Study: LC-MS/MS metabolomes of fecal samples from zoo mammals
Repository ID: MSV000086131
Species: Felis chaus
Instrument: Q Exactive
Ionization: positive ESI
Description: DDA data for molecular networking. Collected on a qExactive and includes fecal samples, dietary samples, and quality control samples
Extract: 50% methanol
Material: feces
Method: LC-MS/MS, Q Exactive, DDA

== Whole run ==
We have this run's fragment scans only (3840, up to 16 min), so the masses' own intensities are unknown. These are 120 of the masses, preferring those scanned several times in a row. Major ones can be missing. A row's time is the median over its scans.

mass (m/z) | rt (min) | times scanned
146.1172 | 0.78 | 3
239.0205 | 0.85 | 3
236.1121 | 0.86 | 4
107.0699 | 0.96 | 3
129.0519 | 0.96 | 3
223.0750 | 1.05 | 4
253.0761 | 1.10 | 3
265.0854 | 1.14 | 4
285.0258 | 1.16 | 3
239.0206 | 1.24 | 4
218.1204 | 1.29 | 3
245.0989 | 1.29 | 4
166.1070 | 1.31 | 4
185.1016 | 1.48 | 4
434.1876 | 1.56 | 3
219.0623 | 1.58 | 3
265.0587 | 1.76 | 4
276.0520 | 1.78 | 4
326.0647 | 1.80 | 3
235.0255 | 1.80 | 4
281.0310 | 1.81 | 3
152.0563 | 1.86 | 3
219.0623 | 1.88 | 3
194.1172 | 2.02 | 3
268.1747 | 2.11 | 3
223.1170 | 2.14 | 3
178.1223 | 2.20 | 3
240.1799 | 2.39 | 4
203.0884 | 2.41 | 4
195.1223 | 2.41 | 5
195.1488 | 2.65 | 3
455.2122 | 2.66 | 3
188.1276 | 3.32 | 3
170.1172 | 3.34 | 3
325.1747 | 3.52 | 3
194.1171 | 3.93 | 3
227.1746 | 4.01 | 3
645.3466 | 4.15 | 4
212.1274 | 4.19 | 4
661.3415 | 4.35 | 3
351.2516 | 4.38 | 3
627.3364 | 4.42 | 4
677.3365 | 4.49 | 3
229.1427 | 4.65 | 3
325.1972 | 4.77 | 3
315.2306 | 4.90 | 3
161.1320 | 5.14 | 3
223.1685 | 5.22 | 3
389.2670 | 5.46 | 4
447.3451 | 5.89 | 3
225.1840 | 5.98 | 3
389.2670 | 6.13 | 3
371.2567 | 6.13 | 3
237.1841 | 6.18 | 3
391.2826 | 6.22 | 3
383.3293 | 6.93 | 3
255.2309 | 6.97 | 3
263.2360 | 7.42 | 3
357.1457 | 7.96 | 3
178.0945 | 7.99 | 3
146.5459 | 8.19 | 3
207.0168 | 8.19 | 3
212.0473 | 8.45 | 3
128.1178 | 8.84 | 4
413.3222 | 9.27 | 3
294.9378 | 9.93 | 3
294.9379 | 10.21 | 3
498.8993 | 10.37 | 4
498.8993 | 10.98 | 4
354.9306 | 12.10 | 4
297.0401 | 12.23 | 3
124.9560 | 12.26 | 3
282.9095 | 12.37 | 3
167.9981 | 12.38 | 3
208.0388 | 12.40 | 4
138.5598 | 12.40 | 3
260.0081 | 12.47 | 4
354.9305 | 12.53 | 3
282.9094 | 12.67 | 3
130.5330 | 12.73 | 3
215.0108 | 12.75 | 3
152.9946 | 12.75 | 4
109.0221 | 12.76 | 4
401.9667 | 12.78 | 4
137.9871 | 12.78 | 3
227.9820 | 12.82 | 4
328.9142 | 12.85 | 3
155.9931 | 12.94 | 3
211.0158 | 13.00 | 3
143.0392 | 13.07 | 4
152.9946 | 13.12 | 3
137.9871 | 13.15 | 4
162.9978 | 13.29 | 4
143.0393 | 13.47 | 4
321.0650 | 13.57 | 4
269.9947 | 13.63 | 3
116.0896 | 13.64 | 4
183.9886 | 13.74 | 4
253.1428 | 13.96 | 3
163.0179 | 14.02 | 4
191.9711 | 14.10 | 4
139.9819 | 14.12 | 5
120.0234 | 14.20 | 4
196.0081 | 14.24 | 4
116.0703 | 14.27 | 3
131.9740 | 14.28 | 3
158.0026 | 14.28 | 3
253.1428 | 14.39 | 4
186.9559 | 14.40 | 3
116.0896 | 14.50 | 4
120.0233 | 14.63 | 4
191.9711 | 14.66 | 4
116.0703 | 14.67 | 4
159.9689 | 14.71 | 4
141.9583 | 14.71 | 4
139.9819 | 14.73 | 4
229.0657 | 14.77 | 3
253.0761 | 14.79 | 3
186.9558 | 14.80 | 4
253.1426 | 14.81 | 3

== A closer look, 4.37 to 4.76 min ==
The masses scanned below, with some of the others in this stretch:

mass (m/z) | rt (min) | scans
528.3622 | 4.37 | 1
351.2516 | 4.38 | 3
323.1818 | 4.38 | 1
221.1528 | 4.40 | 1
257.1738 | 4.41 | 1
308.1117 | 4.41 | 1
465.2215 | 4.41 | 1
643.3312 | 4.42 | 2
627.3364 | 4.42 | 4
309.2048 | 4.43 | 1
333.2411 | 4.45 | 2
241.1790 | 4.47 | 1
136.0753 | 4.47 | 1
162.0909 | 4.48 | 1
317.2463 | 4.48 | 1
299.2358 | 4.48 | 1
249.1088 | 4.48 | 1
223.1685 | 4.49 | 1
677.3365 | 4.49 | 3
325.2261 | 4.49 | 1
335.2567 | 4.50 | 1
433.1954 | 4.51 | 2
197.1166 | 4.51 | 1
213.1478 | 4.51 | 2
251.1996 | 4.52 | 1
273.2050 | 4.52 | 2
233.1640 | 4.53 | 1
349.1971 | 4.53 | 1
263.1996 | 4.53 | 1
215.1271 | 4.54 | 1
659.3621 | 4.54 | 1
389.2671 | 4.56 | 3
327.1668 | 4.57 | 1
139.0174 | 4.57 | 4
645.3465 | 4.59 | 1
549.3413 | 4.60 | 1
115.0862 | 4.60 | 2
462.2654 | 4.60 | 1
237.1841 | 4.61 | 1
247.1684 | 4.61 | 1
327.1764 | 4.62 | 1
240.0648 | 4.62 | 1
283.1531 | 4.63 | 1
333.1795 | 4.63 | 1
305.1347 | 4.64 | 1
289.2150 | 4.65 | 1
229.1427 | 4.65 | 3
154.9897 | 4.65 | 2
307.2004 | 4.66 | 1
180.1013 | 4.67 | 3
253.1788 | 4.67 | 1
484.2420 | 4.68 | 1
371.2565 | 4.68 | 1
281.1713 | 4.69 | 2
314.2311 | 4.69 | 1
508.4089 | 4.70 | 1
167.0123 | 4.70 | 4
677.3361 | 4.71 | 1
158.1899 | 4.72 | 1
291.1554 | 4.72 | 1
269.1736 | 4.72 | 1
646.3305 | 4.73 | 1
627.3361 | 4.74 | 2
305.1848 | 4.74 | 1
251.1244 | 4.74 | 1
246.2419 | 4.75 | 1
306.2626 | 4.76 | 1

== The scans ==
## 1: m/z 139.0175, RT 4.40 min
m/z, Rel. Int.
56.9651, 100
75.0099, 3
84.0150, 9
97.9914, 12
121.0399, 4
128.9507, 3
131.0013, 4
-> Reads as calcium adduct ion (CaC4H7N2O+).

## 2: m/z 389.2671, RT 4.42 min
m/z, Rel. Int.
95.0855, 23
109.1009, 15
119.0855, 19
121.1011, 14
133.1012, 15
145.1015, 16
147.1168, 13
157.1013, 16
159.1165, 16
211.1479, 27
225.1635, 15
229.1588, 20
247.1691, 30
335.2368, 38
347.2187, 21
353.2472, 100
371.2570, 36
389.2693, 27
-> Likely formula C24H40O6 ([M+H-2H2O]+, ion C24H37O4+).
Candidates, with the chance of each: 11% 3beta,7alpha,12alpha-Trihydroxychol-5-en-24-oic Acid, CC(CCC(=O)O)C1CCC2C3C(O)C=C4CC(O)CCC4(C)C3CC(O)C12C as [M+H-H2O]+; 5% CC(CCC(=O)O)C1CCC2C3C(O)C(O)C4CC(O)CCC4(C)C3CC(O)C12C as [M+H-2H2O]+; 4% CC(CCC(=O)O)C1CCC2C3C(=O)C(O)C4CC(O)CCC4(C)C3CCC12C as [M+H-H2O]+; 80% not listed
Peak assignments: 95.0855 = C7H11+; 109.1009 = C8H13+; 119.0855 = C9H11+; 121.1011 = C9H13+; 133.1012 = C10H13+; 145.1015 = C11H13+; 147.1168 = C11H15+; 157.1013 = C12H13+; 159.1165 = C12H15+; 211.1479 = C16H19+; 225.1635 = C17H21+; 229.1588 = C16H21O+; 247.1691 = C16H23O2+; 335.2368 = C24H31O+ loss of 3 H2O; 353.2472 = C24H33O2+ loss of 2 H2O; 371.2570 = C24H35O3+ loss of H2O; 389.2693 = C24H37O4+ precursor

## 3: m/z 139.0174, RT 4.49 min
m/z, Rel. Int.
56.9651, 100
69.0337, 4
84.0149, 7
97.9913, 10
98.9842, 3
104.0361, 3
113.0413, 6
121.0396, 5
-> Reads as calcium adduct ion (CaC4H7N2O+).

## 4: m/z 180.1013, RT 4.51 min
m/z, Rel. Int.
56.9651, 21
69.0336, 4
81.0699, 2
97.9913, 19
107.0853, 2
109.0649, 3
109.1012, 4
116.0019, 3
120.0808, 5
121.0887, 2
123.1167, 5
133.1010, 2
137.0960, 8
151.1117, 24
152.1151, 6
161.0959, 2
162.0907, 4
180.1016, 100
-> Tentative composition C10H14NO2+.

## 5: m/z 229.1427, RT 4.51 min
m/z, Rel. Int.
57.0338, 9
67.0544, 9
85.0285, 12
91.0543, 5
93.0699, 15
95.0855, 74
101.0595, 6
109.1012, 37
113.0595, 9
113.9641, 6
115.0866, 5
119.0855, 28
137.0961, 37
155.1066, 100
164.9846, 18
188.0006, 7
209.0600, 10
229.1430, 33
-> Likely formula C12H20O4 ([M+H]+, ion C12H21O4+).
Peak assignments: 57.0338 = C3H5O+; 67.0544 = C5H7+; 85.0285 = C4H5O2+; 91.0543 = C7H7+; 93.0699 = C7H9+; 95.0855 = C7H11+; 101.0595 = C5H9O2+; 109.1012 = C8H13+; 113.0595 = C6H9O2+; 119.0855 = C9H11+; 137.0961 = C9H13O+ loss of C3H8O3; 155.1066 = C9H15O2+ loss of C3H6O2; 229.1430 = C12H21O4+ precursor

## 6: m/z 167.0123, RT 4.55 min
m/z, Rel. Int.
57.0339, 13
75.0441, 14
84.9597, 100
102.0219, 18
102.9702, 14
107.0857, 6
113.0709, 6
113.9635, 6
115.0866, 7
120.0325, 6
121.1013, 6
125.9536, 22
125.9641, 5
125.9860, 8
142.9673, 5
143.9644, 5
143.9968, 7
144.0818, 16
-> Reads as calcium adduct ion (CaC5H7N2O2+).

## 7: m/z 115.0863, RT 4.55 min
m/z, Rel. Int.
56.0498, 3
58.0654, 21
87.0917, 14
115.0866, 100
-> [M+H]+ of C5H10N2O; best candidate, uncertain: 1,3-Dimethyl-2-imidazolidinone, CN1CCN(C)C1=O.
Candidates for C5H10N2O [M+H]+, with the chance of each: 68% 1,3-Dimethyl-2-imidazolidinone, CN1CCN(C)C1=O; 7% 1-methylpiperazin-2-one, CN1CCNCC1=O; 25% not listed
Peak assignments: 56.0498 = C3H6N+ loss of C2H5NO; 58.0654 = C3H8N+ loss of C2H3NO; 87.0917 = C4H11N2+ loss of CO; 115.0866 = C5H11N2O+ precursor

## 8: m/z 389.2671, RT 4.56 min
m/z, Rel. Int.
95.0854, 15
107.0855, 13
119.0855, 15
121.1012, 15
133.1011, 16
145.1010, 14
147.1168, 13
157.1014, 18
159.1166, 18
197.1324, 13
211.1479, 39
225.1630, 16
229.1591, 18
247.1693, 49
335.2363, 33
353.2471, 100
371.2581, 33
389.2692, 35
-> Ion formula C24H37O4+; adduct and structure open. Likely class: Steroids and steroid derivatives.
Peak assignments: 95.0854 = C7H11+; 107.0855 = C8H11+; 119.0855 = C9H11+; 121.1012 = C9H13+; 133.1011 = C10H13+; 145.1010 = C11H13+; 147.1168 = C11H15+; 157.1014 = C12H13+; 159.1166 = C12H15+; 197.1324 = C15H17+; 211.1479 = C16H19+; 225.1630 = C17H21+; 229.1591 = C16H21O+; 247.1693 = C16H23O2+; 335.2363 = C24H31O+ loss of 3 H2O; 353.2471 = C24H33O2+ loss of 2 H2O; 371.2581 = C24H35O3+ loss of H2O; 389.2692 = C24H37O4+ precursor

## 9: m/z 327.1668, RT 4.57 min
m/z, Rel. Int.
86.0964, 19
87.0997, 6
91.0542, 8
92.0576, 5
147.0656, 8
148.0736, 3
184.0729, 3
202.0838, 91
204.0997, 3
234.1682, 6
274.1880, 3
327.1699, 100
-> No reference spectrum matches. Formula: undetermined. Small ions: 147.0656 C6H11O4+, 91.0542 C7H7+, 86.0964 C5H12N+.

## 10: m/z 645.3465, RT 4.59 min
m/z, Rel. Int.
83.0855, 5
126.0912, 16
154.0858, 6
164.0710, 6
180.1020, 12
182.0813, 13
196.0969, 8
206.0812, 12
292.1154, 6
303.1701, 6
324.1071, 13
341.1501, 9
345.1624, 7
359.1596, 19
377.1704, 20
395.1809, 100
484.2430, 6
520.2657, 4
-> Tentative composition C33H49N4O9+. Another ion of the same compound would help confirm this.
Peak assignments: 83.0855 = C6H11+; 126.0912 = C7H12NO+; 154.0858 = C8H12NO2+; 164.0710 = C9H10NO2+; 180.1020 = C10H14NO2+; 182.0813 = C9H12NO3+; 196.0969 = C10H14NO3+; 206.0812 = C11H12NO3+; 303.1701 = C17H23N2O3+; 324.1071 = C15H18NO7+; 341.1501 = C19H21N2O4+; 345.1624 = C10H25N4O9+; 359.1596 = C19H23N2O5+; 377.1704 = C19H25N2O6+; 395.1809 = C19H27N2O7+; 484.2430 = C26H34N3O6+; 520.2657 = C26H38N3O8+

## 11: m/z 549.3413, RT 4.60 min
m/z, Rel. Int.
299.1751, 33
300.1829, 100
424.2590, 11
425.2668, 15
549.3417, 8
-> Likely formula C32H44N4O4 ([M+H]+, ion C32H45N4O4+). Likely class: Tetrapyrroles and derivatives. This scan alone may not settle the call.
Peak assignments: 299.1751 = C18H23N2O2+; 300.1829 = C18H24N2O2+•; 424.2590 = C25H34N3O3+; 425.2668 = C25H35N3O3+•; 549.3417 = C32H45N4O4+ precursor

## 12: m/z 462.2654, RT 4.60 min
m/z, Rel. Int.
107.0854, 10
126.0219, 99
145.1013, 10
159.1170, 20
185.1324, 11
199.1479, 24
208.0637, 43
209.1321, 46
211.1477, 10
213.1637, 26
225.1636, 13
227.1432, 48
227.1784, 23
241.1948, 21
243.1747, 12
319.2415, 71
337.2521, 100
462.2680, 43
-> Tentative composition C26H40NO4S+.
Peak assignments: 107.0854 = C8H11+; 126.0219 = C2H8NO3S+; 145.1013 = C11H13+; 159.1170 = C12H15+; 185.1324 = C14H17+; 199.1479 = C15H19+; 208.0637 = C7H14NO4S+; 209.1321 = C16H17+; 211.1477 = C16H19+; 213.1637 = C16H21+; 225.1636 = C17H21+; 227.1432 = C16H19O+; 227.1784 = C17H23+; 241.1948 = C18H25+; 243.1747 = C17H23O+; 319.2415 = C24H31+; 337.2521 = C24H33O+; 462.2680 = C26H40NO4S+ precursor

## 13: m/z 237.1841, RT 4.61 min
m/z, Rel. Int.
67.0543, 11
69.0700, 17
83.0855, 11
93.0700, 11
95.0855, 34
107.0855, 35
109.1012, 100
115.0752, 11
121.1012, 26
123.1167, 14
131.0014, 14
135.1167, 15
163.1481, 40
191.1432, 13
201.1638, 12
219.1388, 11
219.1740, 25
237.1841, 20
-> Ion formula C15H25O2+; adduct and structure open.
Peak assignments: 67.0543 = C5H7+; 69.0700 = C5H9+; 83.0855 = C6H11+; 93.0700 = C7H9+; 95.0855 = C7H11+; 107.0855 = C8H11+; 109.1012 = C8H13+; 115.0752 = C6H11O2+; 121.1012 = C9H13+; 123.1167 = C9H15+; 135.1167 = C10H15+; 163.1481 = C12H19+ loss of C3H6O2; 191.1432 = C13H19O+ loss of C2H6O; 201.1638 = C15H21+ loss of 2 H2O; 219.1740 = C15H23O+ loss of H2O; 237.1841 = C15H25O2+ precursor

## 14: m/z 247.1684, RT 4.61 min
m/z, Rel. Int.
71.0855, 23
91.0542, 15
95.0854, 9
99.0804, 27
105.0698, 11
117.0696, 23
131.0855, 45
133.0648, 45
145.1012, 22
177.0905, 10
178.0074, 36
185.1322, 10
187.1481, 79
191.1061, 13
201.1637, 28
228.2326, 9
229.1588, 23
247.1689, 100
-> Ion formula C16H23O2+; adduct and structure open.
Peak assignments: 71.0855 = C5H11+; 91.0542 = C7H7+; 95.0854 = C7H11+; 99.0804 = C6H11O+; 105.0698 = C8H9+; 117.0696 = C9H9+; 131.0855 = C10H11+; 133.0648 = C9H9O+; 145.1012 = C11H13+; 177.0905 = C11H13O2+ loss of C5H10; 185.1322 = C14H17+ loss of C2H6O2; 187.1481 = C14H19+ loss of C2H4O2; 191.1061 = C12H15O2+ loss of C4H8; 201.1637 = C15H21+ loss of CH2O2; 229.1588 = C16H21O+ loss of H2O; 247.1689 = C16H23O2+ precursor

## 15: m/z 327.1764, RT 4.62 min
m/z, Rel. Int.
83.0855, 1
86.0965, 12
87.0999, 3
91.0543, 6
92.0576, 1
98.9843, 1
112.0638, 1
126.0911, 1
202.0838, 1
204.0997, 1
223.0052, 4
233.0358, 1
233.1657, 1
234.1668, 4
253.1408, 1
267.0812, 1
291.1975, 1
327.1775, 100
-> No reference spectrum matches. Formula: undetermined. Small ions: 126.0911 C7H12NO+, 91.0543 C7H7+, 86.0965 C5H12N+, 83.0855 C6H11+. Possible markers: 91.0543 (benzyl or tropylium), 86.0965 (leucine or isoleucine immonium).

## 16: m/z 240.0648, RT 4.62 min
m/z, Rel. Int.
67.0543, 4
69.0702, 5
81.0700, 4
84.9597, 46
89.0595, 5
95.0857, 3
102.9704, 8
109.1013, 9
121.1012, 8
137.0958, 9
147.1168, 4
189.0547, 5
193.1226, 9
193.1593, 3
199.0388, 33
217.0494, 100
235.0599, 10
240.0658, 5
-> Reads as calcium adduct ion (CaC8H14N3O3+).

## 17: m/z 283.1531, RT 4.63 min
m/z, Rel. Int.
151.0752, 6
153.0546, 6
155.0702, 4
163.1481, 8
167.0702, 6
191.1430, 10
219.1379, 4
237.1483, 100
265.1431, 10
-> Likely formula C15H22O5 ([M+H]+, ion C15H23O5+).
Peak assignments: 151.0752 = C9H11O2+; 153.0546 = C8H9O3+; 155.0702 = C8H11O3+; 163.1481 = C12H19+; 167.0702 = C9H11O3+; 191.1430 = C13H19O+ loss of C2H4O4; 237.1483 = C14H21O3+ loss of CH2O2; 265.1431 = C15H21O4+ loss of H2O

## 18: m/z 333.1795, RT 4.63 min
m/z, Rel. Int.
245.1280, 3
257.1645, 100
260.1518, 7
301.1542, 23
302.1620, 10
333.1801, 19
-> Likely formula C18H24N2O4 ([M+H]+, ion C18H25N2O4+).
Peak assignments: 257.1645 = C16H21N2O+ loss of C2H4O3; 301.1542 = C17H21N2O3+ loss of CH4O; 302.1620 = C17H22N2O3+•; 333.1801 = C18H25N2O4+ precursor

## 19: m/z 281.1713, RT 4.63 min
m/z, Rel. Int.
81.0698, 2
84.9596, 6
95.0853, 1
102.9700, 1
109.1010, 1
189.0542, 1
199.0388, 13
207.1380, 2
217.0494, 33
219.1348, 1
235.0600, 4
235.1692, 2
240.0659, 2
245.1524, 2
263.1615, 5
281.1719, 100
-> Tentative composition C14H26NaO4+. Another ion of the same compound would help confirm this.

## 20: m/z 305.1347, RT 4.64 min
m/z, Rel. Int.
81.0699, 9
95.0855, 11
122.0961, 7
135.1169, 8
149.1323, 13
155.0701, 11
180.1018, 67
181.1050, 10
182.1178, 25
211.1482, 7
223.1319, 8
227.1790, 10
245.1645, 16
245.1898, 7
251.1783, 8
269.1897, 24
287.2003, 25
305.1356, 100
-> Comes out with scan 17, and together they fit one molecule, C15H22O5, as [M+H]+ there and [M+Na]+ here. That would make the ion C15H22NaO5+.

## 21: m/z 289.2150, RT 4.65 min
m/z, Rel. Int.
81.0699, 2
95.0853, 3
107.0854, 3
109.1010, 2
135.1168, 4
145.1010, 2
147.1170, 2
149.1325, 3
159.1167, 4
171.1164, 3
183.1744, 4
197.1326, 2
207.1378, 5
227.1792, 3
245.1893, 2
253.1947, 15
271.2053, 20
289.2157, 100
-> Likely formula C19H28O2 ([M+H]+, ion C19H29O2+). Likely class: Steroids and steroid derivatives.
Peak assignments: 81.0699 = C6H9+; 95.0853 = C7H11+; 107.0854 = C8H11+; 109.1010 = C8H13+; 135.1168 = C10H15+; 145.1010 = C11H13+; 147.1170 = C11H15+; 149.1325 = C11H17+; 159.1167 = C12H15+; 171.1164 = C13H15+; 183.1744 = C12H23O+; 207.1378 = C13H19O2+ loss of C6H10; 227.1792 = C17H23+ loss of C2H6O2; 245.1893 = C17H25O+ loss of C2H4O; 253.1947 = C19H25+ loss of 2 H2O; 271.2053 = C19H27O+ loss of H2O; 289.2157 = C19H29O2+ precursor

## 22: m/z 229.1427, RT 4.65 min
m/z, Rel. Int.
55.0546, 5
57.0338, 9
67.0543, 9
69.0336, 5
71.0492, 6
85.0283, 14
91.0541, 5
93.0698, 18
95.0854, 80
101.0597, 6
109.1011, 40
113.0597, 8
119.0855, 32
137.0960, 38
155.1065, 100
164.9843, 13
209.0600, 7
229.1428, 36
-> Likely formula C12H20O4 ([M+H]+, ion C12H21O4+).
Peak assignments: 55.0546 = C4H7+; 57.0338 = C3H5O+; 67.0543 = C5H7+; 69.0336 = C4H5O+; 71.0492 = C4H7O+; 85.0283 = C4H5O2+; 91.0541 = C7H7+; 93.0698 = C7H9+; 95.0854 = C7H11+; 101.0597 = C5H9O2+; 109.1011 = C8H13+; 113.0597 = C6H9O2+; 119.0855 = C9H11+; 137.0960 = C9H13O+ loss of C3H8O3; 155.1065 = C9H15O2+ loss of C3H6O2; 229.1428 = C12H21O4+ precursor

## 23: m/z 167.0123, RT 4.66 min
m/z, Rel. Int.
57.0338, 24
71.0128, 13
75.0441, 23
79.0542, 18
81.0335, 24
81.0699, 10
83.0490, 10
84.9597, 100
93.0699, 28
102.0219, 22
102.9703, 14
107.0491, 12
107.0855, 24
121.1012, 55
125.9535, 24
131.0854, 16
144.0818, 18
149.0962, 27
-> Likely inorganic or metal-containing ion. This scan alone may not settle the call.

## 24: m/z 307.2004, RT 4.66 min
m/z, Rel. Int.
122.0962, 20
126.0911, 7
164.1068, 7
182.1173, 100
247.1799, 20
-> Tentative composition C17H27N2O3+.
Peak assignments: 122.0962 = C8H12N+; 126.0911 = C7H12NO+; 164.1068 = C10H14NO+; 182.1173 = C10H16NO2+; 247.1799 = C15H23N2O+ loss of C2H4O2

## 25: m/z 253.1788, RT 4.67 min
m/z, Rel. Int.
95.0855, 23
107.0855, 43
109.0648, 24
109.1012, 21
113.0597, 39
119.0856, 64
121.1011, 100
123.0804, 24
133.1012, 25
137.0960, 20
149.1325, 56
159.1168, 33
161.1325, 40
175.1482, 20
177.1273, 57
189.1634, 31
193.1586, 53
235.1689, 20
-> Likely formula C15H24O3 ([M+H]+, ion C15H25O3+).
Peak assignments: 95.0855 = C7H11+; 107.0855 = C8H11+; 109.0648 = C7H9O+; 109.1012 = C8H13+; 113.0597 = C6H9O2+; 119.0856 = C9H11+; 121.1011 = C9H13+; 123.0804 = C8H11O+; 133.1012 = C10H13+; 137.0960 = C9H13O+; 149.1325 = C11H17+; 159.1168 = C12H15+; 161.1325 = C12H17+ loss of C3H8O3; 175.1482 = C13H19+ loss of C2H6O3; 177.1273 = C12H17O+ loss of C3H8O2; 189.1634 = C14H21+ loss of CH2O2 + H2O; 193.1586 = C13H21O+ loss of C2H4O2; 235.1689 = C15H23O2+ loss of H2O

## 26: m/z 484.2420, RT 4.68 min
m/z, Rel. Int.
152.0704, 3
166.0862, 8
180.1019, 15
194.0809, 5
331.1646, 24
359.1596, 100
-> Likely formula C26H33N3O6 ([M+H]+, ion C26H34N3O6+). Likely class: Tetrapyrroles and derivatives.
Peak assignments: 166.0862 = C9H12NO2+; 180.1019 = C10H14NO2+; 194.0809 = C10H12NO3+; 331.1646 = C18H23N2O4+; 359.1596 = C19H23N2O5+

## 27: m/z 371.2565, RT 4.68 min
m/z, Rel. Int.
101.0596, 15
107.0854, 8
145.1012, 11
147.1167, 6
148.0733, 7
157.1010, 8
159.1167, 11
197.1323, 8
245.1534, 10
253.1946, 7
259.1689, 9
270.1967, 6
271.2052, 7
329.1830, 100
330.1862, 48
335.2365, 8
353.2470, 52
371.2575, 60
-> Likely formula C24H38O5 ([M+H-2H2O]+, ion C24H35O3+).

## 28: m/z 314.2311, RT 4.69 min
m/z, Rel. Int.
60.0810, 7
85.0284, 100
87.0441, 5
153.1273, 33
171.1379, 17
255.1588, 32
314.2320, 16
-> CAR 10:1, C17H31NO4, [M+H]+; acylcarnitine by its class-specific fragments.
Peak assignments: 60.0810 = C3H10N+; 85.0284 = C4H5O2+; 87.0441 = C4H7O2+; 153.1273 = C10H17O+; 171.1379 = C10H19O2+; 255.1588 = C14H23O4+ loss of C3H9N; 314.2320 = C17H32NO4+ precursor

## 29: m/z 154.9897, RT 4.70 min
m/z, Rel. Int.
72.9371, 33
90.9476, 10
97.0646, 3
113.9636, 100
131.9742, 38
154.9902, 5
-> Likely inorganic or metal-containing ion.

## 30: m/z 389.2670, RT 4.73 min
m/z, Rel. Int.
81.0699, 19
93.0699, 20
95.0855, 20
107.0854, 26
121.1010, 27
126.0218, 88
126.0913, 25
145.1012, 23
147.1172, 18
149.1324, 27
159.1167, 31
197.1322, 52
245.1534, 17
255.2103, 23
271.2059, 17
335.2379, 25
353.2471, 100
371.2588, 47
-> Ion formula C24H37O4+; adduct and structure open. Likely class: Steroids and steroid derivatives.
Peak assignments: 81.0699 = C6H9+; 93.0699 = C7H9+; 95.0855 = C7H11+; 107.0854 = C8H11+; 121.1010 = C9H13+; 145.1012 = C11H13+; 147.1172 = C11H15+; 149.1324 = C11H17+; 159.1167 = C12H15+; 197.1322 = C15H17+; 245.1534 = C16H21O2+; 255.2103 = C19H27+; 271.2059 = C19H27O+; 335.2379 = C24H31O+ loss of 3 H2O; 353.2471 = C24H33O2+ loss of 2 H2O; 371.2588 = C24H35O3+ loss of H2O

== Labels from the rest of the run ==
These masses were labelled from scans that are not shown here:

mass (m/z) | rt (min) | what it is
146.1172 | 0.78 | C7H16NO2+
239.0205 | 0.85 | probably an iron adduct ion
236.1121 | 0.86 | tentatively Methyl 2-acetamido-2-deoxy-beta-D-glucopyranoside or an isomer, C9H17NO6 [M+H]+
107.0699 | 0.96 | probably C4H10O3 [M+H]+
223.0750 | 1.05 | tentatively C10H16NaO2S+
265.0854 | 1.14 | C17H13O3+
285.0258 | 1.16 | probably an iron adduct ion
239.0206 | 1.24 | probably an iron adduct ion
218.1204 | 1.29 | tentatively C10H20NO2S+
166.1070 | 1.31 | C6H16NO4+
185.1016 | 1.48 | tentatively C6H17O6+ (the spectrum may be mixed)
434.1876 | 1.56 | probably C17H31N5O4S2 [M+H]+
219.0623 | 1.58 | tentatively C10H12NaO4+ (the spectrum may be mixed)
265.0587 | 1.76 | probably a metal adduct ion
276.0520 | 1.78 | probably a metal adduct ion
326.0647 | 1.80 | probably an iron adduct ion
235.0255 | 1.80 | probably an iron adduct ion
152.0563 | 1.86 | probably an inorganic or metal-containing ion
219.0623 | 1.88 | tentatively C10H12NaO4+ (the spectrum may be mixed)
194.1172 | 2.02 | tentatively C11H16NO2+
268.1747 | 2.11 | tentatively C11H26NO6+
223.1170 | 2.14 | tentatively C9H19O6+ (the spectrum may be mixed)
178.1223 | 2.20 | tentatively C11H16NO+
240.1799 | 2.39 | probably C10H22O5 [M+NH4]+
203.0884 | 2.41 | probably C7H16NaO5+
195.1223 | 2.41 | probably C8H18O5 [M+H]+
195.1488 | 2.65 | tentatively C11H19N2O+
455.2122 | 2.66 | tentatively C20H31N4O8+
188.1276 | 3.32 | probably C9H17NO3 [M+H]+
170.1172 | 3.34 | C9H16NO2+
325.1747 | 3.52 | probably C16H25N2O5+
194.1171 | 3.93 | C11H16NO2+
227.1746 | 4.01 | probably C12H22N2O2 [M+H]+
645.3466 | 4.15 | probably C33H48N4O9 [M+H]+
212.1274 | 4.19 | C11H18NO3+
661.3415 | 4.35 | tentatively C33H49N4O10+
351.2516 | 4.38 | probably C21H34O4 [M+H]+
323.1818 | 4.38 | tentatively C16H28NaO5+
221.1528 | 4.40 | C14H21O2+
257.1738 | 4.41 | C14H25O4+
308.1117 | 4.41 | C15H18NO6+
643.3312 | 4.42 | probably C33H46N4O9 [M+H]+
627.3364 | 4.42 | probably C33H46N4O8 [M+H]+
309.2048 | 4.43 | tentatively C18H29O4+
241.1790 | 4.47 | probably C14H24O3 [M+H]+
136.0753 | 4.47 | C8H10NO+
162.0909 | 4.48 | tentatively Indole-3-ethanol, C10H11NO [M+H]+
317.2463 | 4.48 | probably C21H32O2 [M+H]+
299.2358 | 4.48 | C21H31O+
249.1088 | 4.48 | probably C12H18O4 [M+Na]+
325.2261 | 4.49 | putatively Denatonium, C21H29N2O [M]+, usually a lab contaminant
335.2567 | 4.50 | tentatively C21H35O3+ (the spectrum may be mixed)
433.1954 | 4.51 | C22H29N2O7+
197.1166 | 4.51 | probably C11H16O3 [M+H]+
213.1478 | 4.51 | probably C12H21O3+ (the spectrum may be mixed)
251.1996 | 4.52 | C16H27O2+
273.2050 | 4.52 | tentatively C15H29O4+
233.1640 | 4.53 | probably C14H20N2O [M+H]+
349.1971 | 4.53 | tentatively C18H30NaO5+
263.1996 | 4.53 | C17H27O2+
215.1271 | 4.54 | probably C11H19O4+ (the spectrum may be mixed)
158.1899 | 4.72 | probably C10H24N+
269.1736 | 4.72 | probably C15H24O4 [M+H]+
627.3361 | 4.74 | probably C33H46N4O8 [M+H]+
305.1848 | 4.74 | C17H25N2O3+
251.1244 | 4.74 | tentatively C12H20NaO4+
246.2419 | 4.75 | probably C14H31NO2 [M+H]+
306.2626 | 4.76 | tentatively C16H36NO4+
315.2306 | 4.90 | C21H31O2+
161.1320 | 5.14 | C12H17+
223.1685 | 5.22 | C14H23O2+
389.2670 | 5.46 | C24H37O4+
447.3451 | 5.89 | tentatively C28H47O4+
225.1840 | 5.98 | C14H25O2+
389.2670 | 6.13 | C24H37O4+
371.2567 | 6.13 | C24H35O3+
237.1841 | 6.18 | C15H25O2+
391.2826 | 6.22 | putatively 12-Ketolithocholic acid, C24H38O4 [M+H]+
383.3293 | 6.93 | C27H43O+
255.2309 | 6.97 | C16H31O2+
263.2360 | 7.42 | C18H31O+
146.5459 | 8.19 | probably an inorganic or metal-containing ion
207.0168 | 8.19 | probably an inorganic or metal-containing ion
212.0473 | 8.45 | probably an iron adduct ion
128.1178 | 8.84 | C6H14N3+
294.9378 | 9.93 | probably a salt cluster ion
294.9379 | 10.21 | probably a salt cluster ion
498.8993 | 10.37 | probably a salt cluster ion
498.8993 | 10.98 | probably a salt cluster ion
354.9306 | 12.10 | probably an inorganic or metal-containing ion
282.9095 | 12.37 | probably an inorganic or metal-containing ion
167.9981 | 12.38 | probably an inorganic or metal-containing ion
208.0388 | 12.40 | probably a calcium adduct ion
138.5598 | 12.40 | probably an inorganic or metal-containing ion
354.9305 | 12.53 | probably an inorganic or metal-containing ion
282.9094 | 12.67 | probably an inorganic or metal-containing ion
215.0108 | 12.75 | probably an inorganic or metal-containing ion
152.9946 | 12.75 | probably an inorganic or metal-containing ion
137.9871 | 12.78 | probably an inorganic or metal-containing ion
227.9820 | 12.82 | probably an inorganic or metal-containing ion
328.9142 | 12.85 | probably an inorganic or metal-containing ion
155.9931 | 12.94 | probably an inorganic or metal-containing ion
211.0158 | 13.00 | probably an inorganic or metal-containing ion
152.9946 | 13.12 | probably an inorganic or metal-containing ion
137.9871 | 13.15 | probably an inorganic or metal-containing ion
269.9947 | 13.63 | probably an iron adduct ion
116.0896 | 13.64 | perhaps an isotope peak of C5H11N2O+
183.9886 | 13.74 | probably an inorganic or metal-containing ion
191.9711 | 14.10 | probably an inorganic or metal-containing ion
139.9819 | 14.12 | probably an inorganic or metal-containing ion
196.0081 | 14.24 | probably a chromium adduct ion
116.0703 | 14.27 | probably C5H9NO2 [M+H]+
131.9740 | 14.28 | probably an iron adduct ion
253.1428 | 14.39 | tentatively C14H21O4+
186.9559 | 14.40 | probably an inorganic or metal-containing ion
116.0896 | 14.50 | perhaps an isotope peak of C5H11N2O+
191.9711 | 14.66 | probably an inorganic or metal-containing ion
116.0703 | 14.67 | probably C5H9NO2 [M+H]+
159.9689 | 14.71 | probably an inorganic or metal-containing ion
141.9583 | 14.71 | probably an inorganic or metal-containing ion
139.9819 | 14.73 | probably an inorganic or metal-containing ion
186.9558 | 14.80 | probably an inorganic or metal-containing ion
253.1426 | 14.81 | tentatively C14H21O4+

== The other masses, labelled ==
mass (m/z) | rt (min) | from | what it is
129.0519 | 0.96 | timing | probably [M+Na]+ of the molecule that gives 107.0699 (C4H10O3)
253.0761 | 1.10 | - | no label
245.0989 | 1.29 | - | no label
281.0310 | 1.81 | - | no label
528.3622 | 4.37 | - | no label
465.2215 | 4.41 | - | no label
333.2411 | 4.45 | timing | probably [M+H-H2O]+ of the molecule that gives 351.2516 (C21H34O4)
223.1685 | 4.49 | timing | probably [M+H-H2O]+ of the molecule that gives 241.1790 (C14H24O3)
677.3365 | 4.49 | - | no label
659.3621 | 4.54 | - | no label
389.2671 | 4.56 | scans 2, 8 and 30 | probably C24H40O6 [M+H-2H2O]+
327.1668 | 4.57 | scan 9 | no label
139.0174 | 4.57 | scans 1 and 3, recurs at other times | probably a calcium adduct ion (perhaps background, or a peak's tail)
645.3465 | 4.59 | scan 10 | tentatively C33H49N4O9+
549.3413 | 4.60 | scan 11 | probably C32H44N4O4 [M+H]+
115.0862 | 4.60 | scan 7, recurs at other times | tentatively 1,3-Dimethyl-2-imidazolidinone, C5H10N2O [M+H]+ (perhaps background, or a peak's tail)
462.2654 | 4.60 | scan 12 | tentatively C26H40NO4S+
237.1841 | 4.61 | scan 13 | C15H25O2+
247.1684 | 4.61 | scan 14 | C16H23O2+
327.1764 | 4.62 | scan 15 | no label
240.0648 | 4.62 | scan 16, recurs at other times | probably a calcium adduct ion (perhaps background, or a peak's tail)
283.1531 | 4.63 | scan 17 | probably C15H22O5 [M+H]+
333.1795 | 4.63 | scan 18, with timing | probably C18H24N2O4 [M+H]+, though it may just be [M+2Na-H]+ of the molecule that gives 289.2150 (C19H28O2)
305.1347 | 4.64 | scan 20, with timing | probably [M+Na]+ of the molecule that gives 283.1531 (C15H22O5)
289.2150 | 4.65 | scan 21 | probably C19H28O2 [M+H]+
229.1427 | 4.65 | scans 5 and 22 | probably C12H20O4 [M+H]+
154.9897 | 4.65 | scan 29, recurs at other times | probably an inorganic or metal-containing ion (perhaps background, or a peak's tail)
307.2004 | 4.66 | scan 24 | tentatively C17H27N2O3+
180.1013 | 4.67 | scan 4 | tentatively C10H14NO2+
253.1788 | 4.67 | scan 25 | probably C15H24O3 [M+H]+
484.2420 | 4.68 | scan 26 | probably C26H33N3O6 [M+H]+
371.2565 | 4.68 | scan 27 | probably C24H38O5 [M+H-2H2O]+
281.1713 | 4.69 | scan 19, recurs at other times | tentatively C14H26NaO4+ (perhaps background, or a peak's tail)
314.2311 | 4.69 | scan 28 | CAR 10:1, C17H31NO4 [M+H]+
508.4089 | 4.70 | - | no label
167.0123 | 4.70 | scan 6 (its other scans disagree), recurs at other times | probably a calcium adduct ion (perhaps background, or a peak's tail)
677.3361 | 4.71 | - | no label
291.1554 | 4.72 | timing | probably [M+Na]+ of the molecule that gives 269.1736 (C15H24O4)
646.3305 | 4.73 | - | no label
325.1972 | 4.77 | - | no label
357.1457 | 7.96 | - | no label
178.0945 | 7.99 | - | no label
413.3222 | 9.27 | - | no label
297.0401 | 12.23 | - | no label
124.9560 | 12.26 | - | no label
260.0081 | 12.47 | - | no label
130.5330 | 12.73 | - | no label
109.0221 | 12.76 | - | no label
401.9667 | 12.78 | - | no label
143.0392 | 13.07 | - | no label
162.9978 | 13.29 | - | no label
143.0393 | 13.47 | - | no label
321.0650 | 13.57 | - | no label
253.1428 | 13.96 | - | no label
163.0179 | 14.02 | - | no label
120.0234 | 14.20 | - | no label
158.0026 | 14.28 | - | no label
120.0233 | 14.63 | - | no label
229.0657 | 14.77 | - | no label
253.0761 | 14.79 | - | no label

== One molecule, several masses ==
- At 0.96 min, 2 masses probably come from one molecule, C4H10O3: 107.0699 [M+H]+ and 129.0519 [M+Na]+.
- At 4.38 min, 2 masses probably come from one molecule, C21H34O4: 351.2516 [M+H]+ and 333.2411 [M+H-H2O]+.
- At 4.47 min, 2 masses probably come from one molecule, C14H24O3: 241.1790 [M+H]+ and 223.1685 [M+H-H2O]+.
- At 4.63 min, 2 masses probably come from one molecule, C15H22O5: 283.1531 [M+H]+ and 305.1347 [M+Na]+.
- At 4.72 min, 2 masses probably come from one molecule, C15H24O4: 269.1736 [M+H]+ and 291.1554 [M+Na]+.